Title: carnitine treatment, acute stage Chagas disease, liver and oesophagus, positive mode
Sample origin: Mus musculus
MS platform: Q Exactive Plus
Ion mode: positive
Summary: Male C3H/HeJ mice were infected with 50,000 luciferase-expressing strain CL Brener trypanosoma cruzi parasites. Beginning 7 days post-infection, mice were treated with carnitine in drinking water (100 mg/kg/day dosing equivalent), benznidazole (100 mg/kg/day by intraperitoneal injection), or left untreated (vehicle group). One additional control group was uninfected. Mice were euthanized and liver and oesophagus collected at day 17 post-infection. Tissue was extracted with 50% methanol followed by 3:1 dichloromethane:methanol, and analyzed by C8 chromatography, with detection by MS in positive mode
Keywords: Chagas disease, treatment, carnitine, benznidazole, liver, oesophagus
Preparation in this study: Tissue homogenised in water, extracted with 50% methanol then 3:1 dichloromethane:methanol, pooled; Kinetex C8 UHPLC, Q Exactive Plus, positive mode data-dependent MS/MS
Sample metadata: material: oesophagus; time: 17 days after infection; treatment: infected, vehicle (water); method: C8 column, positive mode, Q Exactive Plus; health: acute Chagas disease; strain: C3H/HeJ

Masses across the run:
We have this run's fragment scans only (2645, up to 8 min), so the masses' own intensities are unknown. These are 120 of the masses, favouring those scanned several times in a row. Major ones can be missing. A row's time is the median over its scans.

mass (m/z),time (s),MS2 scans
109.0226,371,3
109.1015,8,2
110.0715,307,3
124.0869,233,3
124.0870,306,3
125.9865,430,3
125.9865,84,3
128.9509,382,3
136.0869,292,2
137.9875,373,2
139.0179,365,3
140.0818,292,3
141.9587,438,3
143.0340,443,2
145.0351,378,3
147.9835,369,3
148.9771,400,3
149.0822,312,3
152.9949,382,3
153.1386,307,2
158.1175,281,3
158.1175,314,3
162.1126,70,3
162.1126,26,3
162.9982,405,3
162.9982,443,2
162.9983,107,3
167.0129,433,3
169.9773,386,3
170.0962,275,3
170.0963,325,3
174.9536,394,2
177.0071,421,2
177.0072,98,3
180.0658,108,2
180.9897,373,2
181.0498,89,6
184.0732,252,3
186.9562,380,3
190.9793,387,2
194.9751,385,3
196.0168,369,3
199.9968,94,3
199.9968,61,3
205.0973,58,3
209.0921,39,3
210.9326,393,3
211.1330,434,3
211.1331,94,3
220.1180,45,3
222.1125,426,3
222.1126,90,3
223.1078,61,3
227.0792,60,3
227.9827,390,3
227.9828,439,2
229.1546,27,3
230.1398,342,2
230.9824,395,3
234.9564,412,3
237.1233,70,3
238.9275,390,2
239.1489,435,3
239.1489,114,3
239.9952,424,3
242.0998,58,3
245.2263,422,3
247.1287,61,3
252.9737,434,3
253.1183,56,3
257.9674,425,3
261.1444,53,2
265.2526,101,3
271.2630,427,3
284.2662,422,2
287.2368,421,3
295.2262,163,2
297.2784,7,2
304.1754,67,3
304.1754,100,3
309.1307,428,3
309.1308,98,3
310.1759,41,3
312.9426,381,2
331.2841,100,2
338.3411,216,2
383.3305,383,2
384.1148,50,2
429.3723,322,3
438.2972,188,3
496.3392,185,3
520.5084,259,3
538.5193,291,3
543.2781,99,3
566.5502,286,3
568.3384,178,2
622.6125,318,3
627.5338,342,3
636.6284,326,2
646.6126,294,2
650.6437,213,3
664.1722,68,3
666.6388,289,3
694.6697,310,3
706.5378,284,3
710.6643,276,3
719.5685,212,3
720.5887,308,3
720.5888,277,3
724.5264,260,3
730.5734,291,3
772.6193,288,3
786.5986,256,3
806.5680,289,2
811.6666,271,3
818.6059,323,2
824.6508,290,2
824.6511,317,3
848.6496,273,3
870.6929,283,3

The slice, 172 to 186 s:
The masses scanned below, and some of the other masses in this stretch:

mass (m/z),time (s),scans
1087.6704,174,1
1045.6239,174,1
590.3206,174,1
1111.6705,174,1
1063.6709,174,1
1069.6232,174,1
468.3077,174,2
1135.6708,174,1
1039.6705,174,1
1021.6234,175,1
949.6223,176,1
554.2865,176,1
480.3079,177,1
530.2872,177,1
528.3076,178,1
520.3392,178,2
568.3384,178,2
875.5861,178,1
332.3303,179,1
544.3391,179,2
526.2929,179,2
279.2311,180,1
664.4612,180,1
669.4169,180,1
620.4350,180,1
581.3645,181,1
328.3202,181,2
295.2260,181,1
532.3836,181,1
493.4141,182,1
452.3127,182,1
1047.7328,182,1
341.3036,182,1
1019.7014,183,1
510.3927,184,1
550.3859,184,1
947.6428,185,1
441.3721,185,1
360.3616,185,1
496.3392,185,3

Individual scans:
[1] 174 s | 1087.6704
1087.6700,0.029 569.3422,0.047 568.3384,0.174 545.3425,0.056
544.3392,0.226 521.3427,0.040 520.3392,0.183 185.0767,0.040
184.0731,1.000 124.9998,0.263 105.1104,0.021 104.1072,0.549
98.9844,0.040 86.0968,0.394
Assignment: Tentative composition C56H101N2O14P2+. Confidence 0.59.
Annotated peaks:
- 86.0968 C5H12N+
- 104.1072 C5H14NO+
- 124.9998 C2H6O4P+
- 184.0731 C5H15NO4P+
- 1087.6700 C56H101N2O14P2+ (precursor)

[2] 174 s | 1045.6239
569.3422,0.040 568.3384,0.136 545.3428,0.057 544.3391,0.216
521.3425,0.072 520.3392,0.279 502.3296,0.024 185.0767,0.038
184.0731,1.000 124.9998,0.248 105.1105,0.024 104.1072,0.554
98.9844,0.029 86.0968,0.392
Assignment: By mass alone: 104.1072 C5H14NO+, 86.0968 C5H12N+. Commonly read as 104.1072 (choline), though other structures fit.

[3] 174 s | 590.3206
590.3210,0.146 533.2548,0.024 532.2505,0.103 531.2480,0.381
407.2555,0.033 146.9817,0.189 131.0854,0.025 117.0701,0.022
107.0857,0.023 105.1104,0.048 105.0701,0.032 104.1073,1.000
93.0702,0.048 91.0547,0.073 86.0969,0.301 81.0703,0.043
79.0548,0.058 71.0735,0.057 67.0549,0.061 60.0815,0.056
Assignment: A weak lead: LPC 22:6, C30H50NO7P, [M+Na]+. Confidence 0.70.
Annotated peaks:
- 60.0815 C3H10N+
- 67.0549 C5H7+
- 79.0548 C6H7+
- 81.0703 C6H9+
- 86.0969 C5H12N+
- 91.0547 C7H7+
- 93.0702 C7H9+
- 104.1073 C5H14NO+
- 146.9817 C2H5NaO4P+
- 531.2480 C27H41NaO7P+ (C3H9N lost)
- 590.3210 C30H50NNaO7P+ (precursor)

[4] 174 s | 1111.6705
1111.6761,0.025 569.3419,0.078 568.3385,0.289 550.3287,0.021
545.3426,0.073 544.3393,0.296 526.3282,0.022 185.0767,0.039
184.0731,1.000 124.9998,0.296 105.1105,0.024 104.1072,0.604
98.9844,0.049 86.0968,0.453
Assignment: By mass alone: 104.1072 C5H14NO+, 86.0968 C5H12N+. Commonly read as 104.1072 (choline), though other structures fit.

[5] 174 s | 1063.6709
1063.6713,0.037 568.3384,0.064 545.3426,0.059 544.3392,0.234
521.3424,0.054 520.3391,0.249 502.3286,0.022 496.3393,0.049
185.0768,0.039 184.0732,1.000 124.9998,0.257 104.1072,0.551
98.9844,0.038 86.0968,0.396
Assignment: By mass alone: 104.1072 C5H14NO+, 86.0968 C5H12N+. Commonly read as 104.1072 (choline), though other structures fit.

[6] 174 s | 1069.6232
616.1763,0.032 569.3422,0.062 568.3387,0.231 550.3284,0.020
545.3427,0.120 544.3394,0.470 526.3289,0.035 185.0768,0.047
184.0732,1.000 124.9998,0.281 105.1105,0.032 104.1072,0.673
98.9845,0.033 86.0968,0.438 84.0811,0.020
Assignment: By mass alone: 104.1072 C5H14NO+, 86.0968 C5H12N+. Commonly read as 104.1072 (choline), though other structures fit.

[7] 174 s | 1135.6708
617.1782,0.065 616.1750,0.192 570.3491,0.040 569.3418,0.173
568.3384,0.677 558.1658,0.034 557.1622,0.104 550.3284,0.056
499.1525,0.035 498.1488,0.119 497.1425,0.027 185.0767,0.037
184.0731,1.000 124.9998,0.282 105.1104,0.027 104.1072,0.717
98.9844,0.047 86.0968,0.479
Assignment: Elutes with scan 3, and together they fit one molecule, C30H50NO7P, as [M+Na]+ there and [2M+H]+ here. So this ion is probably C60H101N2O14P2+.
Annotated peaks:
- 86.0968 C5H12N+
- 98.9844 H4O4P+
- 104.1072 C5H14NO+
- 124.9998 C2H6O4P+
- 184.0731 C5H15NO4P+

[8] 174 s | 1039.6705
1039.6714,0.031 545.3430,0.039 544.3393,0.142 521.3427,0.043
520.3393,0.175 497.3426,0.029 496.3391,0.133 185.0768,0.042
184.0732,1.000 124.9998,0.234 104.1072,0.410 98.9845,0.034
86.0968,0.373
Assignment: Tentative composition C52H101N2O14P2+. Confidence 0.80.
Annotated peaks:
- 86.0968 C5H12N+
- 104.1072 C5H14NO+
- 124.9998 C2H6O4P+
- 184.0732 C5H15NO4P+
- 1039.6714 C52H101N2O14P2+ (precursor)

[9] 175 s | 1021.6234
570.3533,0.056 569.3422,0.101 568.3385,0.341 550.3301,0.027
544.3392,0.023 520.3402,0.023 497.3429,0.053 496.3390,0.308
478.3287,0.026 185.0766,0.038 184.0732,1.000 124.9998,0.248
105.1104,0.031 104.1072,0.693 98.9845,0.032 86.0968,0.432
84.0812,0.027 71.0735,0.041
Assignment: By mass alone: 104.1072 C5H14NO+, 86.0968 C5H12N+. Commonly read as 104.1072 (choline), though other structures fit.

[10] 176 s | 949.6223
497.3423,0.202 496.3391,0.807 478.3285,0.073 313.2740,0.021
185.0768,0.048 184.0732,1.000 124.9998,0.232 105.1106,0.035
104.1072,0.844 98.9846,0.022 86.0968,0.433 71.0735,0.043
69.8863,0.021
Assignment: By mass alone: 104.1072 C5H14NO+, 86.0968 C5H12N+. Commonly read as 104.1072 (choline), though other structures fit.

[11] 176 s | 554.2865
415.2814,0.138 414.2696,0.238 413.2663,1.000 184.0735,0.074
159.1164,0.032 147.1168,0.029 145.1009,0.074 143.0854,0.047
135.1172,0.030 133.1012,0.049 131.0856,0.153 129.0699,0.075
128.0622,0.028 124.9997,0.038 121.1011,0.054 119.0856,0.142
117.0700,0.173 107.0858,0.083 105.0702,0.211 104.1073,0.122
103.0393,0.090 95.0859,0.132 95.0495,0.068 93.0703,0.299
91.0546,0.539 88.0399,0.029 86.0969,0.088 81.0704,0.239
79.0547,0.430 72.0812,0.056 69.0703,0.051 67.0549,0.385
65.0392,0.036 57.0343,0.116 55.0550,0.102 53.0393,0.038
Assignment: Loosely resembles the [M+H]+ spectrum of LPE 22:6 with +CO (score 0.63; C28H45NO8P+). By mass alone: 145.1009 C11H13+, 131.0856 C10H11+, 129.0699 C10H9+, 121.1011 C9H13+, 119.0856 C9H11+, 117.0700 C9H9+, 107.0858 C8H11+, 105.0702 C8H9+, 104.1073 C5H14NO+, 103.0393 C4H7O3+, 95.0859 C7H11+, 95.0495 C6H7O+, 93.0703 C7H9+, 91.0546 C7H7+, 86.0969 C5H12N+, 81.0704 C6H9+, 79.0547 C6H7+, 72.0812 C4H10N+, 69.0703 C5H9+, 67.0549 C5H7+, 57.0343 C3H5O+, 55.0550 C4H7+. Commonly read as 91.0546 (benzyl or tropylium), though other structures fit.

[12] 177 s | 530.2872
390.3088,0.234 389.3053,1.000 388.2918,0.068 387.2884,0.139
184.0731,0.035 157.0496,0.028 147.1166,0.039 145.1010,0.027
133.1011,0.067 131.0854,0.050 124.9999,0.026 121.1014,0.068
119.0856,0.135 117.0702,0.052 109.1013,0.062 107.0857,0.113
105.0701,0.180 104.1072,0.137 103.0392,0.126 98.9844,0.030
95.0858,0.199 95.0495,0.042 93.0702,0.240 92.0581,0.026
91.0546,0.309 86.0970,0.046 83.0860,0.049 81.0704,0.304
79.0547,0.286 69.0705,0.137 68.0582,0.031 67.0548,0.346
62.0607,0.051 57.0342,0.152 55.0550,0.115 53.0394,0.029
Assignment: Tentative composition C26H45NO8P+. Confidence 0.60.
Annotated peaks:
- 55.0550 C4H7+
- 57.0342 C3H5O+
- 62.0607 C2H8NO+
- 67.0548 C5H7+
- 69.0705 C5H9+
- 79.0547 C6H7+
- 81.0704 C6H9+
- 83.0860 C6H11+
- 86.0970 C5H12N+
- 91.0546 C7H7+
- 93.0702 C7H9+
- 95.0495 C6H7O+
- 95.0858 C7H11+
- 103.0392 C4H7O3+
- 104.1072 C5H14NO+
- 105.0701 C8H9+
- 107.0857 C8H11+
- 109.1013 C8H13+
- 117.0702 C9H9+
- 119.0856 C9H11+
- 121.1014 C9H13+
- 131.0854 C10H11+
- 133.1011 C10H13+
- 387.2884 C25H39O3+
- 389.3053 C25H41O3+
Structure candidates for C26H44NO8P [M+H]+, most likely first:
- CCCCCC=CCC=CCC=CCC=CCCCC(=O)OC(COC=O)COP(=O)(O)OCCN (in silico): 0.07
- CCCCCC=CCC=CCC=CCC=CCCCC(=O)OCC(COP(=O)(O)OCCN)OC=O (in silico): 0.05
- something else: 0.88

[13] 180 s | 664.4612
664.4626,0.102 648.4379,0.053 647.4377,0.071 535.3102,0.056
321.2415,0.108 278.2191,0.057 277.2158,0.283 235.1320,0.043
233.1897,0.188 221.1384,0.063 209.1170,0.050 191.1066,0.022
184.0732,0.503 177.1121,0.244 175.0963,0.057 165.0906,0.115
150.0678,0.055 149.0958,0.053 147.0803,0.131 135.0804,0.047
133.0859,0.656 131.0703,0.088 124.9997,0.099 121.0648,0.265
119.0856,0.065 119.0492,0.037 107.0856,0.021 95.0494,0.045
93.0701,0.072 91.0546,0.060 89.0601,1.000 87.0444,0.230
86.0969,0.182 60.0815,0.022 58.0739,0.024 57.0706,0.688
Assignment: Ranked ion formulas (unconfirmed): C34H66NO11+, score 0.84. Assuming C34H66NO11+: peaks explained: 647.4377 C34H63O11+, 535.3102 C26H47O11+, 321.2415 C20H33O3+, 277.2158 C18H29O2+, 233.1897 C16H25O+, 221.1384 C10H21O5+, 209.1170 C12H17O3+, 177.1121 C8H17O4+, 175.0963 C8H15O4+, 165.0906 C10H13O2+, 149.0958 C10H13O+, 147.0803 C10H11O+, 135.0804 C9H11O+, 133.0859 C6H13O3+, 131.0703 C6H11O3+, 121.0648 C8H9O+, 119.0856 C9H11+, 95.0494 C6H7O+, 93.0701 C7H9+, 91.0546 C7H7+, 89.0601 C4H9O2+, 87.0444 C4H7O2+, 57.0706 C4H9+.

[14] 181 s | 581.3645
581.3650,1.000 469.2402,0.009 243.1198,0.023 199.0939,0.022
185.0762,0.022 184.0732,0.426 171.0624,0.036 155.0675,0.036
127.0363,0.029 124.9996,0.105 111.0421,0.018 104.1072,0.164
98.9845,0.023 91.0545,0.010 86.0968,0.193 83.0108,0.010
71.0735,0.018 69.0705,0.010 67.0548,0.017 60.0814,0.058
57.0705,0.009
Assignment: By mass alone: 104.1072 C5H14NO+, 86.0968 C5H12N+, 60.0814 C3H10N+. Commonly read as 104.1072 (choline), though other structures fit.

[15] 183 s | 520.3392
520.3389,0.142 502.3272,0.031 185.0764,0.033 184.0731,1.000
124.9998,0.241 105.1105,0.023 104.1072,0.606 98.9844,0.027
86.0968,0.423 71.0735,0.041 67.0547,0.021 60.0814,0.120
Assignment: Fragments are those of a lysophosphatidylcholine. Mass fits LPC 18:2, C26H50NO7P, as [M+H]+.
Annotated peaks:
- 60.0814 C3H10N+
- 86.0968 C5H12N+
- 104.1072 C5H14NO+
- 124.9998 C2H6O4P+
- 184.0731 C5H15NO4P+
- 520.3389 C26H51NO7P+ (precursor)

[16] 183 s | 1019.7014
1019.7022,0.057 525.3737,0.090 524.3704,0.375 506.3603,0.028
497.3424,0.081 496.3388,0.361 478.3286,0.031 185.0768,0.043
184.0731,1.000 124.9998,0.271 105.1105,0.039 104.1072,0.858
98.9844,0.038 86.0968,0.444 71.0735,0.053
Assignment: Probably PE O-20:0, C25H52NO7P, as [2M+H]+. Another ion of the same compound would help confirm this. Confidence 0.81.
Annotated peaks:
- 86.0968 C5H12N+
- 104.1072 C5H14NO+
- 124.9998 C2H6O4P+
- 184.0731 C5H15NO4P+
- 1019.7022 C50H105N2O14P2+ (precursor)

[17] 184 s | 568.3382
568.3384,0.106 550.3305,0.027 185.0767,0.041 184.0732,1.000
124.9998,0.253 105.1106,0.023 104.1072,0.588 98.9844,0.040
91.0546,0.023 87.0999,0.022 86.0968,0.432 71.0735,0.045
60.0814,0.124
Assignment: Comes out with scan 3, and the two masses fit one molecule, C30H50NO7P, as [M+Na]+ there and [M+H]+ here. [M+H]+ of LPC 22:6, C30H50NO7P (rule-based lipid annotation).
Annotated peaks:
- 60.0814 C3H10N+
- 86.0968 C5H12N+
- 98.9844 H4O4P+
- 104.1072 C5H14NO+
- 124.9998 C2H6O4P+
- 184.0732 C5H15NO4P+
- 568.3384 C30H51NO7P+ (precursor)

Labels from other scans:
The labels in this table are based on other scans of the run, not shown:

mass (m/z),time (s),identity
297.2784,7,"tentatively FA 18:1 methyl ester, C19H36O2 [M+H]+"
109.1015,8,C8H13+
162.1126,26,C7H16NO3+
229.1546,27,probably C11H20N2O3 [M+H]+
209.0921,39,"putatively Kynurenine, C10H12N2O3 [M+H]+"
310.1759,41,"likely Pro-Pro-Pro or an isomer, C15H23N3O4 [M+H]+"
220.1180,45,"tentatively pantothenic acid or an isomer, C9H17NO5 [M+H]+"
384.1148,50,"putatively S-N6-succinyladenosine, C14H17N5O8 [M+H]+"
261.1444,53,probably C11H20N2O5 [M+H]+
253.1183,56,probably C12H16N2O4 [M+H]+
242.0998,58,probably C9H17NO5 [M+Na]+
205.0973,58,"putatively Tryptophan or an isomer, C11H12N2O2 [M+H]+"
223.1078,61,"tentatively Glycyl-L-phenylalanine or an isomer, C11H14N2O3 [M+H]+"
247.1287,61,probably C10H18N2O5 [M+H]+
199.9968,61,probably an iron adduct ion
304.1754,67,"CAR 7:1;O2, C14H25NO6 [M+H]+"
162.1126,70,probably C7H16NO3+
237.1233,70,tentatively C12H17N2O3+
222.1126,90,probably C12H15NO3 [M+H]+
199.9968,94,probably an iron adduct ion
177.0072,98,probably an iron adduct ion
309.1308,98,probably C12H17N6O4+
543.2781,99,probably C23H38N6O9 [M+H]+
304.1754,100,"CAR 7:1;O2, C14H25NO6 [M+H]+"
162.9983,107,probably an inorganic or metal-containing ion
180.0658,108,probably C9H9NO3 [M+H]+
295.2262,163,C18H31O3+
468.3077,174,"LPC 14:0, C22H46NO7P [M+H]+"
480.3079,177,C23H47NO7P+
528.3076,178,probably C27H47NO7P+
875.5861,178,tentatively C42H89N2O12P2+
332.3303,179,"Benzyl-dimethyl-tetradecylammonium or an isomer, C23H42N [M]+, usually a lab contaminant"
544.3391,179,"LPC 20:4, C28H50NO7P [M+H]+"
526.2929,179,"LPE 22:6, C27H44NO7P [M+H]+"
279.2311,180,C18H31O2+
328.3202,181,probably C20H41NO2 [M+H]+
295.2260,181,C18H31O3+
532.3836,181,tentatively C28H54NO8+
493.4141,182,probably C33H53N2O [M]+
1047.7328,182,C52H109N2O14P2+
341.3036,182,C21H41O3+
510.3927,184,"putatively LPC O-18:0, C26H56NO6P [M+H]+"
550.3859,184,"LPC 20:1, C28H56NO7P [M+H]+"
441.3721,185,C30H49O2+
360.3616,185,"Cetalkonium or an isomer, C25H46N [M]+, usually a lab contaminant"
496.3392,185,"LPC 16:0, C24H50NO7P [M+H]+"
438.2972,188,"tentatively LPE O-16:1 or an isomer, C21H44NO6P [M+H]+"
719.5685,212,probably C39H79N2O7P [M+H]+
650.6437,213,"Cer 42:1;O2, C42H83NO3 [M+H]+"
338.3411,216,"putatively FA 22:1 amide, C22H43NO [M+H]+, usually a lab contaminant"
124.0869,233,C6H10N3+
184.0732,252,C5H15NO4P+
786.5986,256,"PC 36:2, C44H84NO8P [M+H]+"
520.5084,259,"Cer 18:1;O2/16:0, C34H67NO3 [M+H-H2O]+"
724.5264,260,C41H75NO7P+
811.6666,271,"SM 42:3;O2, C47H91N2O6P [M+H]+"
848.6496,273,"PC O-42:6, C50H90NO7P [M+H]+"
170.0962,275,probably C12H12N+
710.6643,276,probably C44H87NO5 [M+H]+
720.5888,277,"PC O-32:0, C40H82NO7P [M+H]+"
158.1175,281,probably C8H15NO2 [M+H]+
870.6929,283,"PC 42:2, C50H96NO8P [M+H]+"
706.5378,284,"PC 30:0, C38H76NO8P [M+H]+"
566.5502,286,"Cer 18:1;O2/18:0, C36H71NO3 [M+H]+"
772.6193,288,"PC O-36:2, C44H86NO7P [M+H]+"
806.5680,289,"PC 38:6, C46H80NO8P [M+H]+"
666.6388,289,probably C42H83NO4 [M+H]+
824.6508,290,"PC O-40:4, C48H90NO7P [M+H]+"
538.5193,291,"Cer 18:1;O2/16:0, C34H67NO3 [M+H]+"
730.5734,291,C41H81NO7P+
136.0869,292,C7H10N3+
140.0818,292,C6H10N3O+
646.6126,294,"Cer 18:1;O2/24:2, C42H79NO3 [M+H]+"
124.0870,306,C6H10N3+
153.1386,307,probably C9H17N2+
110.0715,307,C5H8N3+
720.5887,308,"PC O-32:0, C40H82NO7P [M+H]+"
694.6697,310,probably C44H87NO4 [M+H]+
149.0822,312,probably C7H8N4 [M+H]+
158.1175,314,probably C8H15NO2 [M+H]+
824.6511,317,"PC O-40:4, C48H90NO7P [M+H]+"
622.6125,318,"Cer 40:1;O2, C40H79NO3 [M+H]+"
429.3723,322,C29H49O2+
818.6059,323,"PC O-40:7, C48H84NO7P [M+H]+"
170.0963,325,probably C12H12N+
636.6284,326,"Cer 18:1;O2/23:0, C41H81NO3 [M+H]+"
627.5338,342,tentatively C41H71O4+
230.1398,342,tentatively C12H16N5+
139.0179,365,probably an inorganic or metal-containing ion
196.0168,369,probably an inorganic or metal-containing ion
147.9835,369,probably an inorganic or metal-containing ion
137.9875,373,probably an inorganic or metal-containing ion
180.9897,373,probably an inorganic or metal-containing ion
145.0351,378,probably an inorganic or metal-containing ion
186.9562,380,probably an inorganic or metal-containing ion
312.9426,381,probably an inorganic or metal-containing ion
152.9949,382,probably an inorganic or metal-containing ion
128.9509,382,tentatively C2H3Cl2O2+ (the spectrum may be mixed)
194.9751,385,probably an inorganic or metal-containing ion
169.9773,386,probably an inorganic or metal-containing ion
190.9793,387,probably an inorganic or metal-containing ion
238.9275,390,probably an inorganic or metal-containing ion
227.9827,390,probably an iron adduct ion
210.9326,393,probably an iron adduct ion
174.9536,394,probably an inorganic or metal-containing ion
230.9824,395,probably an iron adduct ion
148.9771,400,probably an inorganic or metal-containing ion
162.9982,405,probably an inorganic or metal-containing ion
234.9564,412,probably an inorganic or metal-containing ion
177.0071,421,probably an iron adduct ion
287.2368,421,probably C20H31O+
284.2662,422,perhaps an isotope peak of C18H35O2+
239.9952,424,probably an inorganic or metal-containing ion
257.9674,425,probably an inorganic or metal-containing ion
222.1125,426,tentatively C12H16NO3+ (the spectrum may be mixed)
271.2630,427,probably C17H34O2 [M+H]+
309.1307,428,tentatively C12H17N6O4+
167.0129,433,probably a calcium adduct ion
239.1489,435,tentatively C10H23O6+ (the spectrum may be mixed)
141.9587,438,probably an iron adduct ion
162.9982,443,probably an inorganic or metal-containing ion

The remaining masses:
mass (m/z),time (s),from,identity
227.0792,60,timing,probably [M+Na]+ of the molecule that gives 205.0973 (putatively Tryptophan or an isomer)
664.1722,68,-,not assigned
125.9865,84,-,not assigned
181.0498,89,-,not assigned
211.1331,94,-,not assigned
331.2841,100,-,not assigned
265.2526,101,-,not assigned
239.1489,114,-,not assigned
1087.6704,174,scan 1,tentatively C56H101N2O14P2+
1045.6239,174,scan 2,not assigned
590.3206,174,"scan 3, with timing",probably [M+Na]+ of the molecule that gives 568.3384 (LPC 22:6)
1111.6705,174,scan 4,not assigned
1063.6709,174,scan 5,not assigned
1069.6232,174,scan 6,not assigned
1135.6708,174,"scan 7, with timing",probably [2M+H]+ of the molecule that gives 568.3384 (LPC 22:6)
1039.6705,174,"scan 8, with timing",probably [2M+H]+ of the molecule that gives 520.3392 (LPC 18:2)
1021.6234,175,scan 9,not assigned
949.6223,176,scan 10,not assigned
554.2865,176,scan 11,not assigned
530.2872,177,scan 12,tentatively C26H45NO8P+
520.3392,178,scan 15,"LPC 18:2, C26H50NO7P [M+H]+"
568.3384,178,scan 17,"LPC 22:6, C30H50NO7P [M+H]+"
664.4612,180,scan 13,not assigned
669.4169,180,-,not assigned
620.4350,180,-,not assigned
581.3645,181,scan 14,not assigned
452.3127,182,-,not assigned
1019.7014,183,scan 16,"likely PE O-20:0, C25H52NO7P [2M+H]+"
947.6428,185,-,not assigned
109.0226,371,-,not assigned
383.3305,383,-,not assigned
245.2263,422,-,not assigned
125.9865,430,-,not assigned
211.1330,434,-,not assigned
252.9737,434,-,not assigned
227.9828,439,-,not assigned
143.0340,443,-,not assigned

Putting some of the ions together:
- At 58 s, 2 masses probably come from one molecule, putatively Tryptophan or an isomer (C11H12N2O2): 205.0973 [M+H]+ and 227.0792 [M+Na]+.
- At 178 s, 2 masses probably come from one molecule, LPC 18:2 (C26H50NO7P): 520.3392 [M+H]+ and 1039.6705 [2M+H]+.
- At 178 s, 3 masses probably come from one molecule, LPC 22:6 (C30H50NO7P): 568.3384 [M+H]+, 590.3206 [M+Na]+ and 1135.6708 [2M+H]+.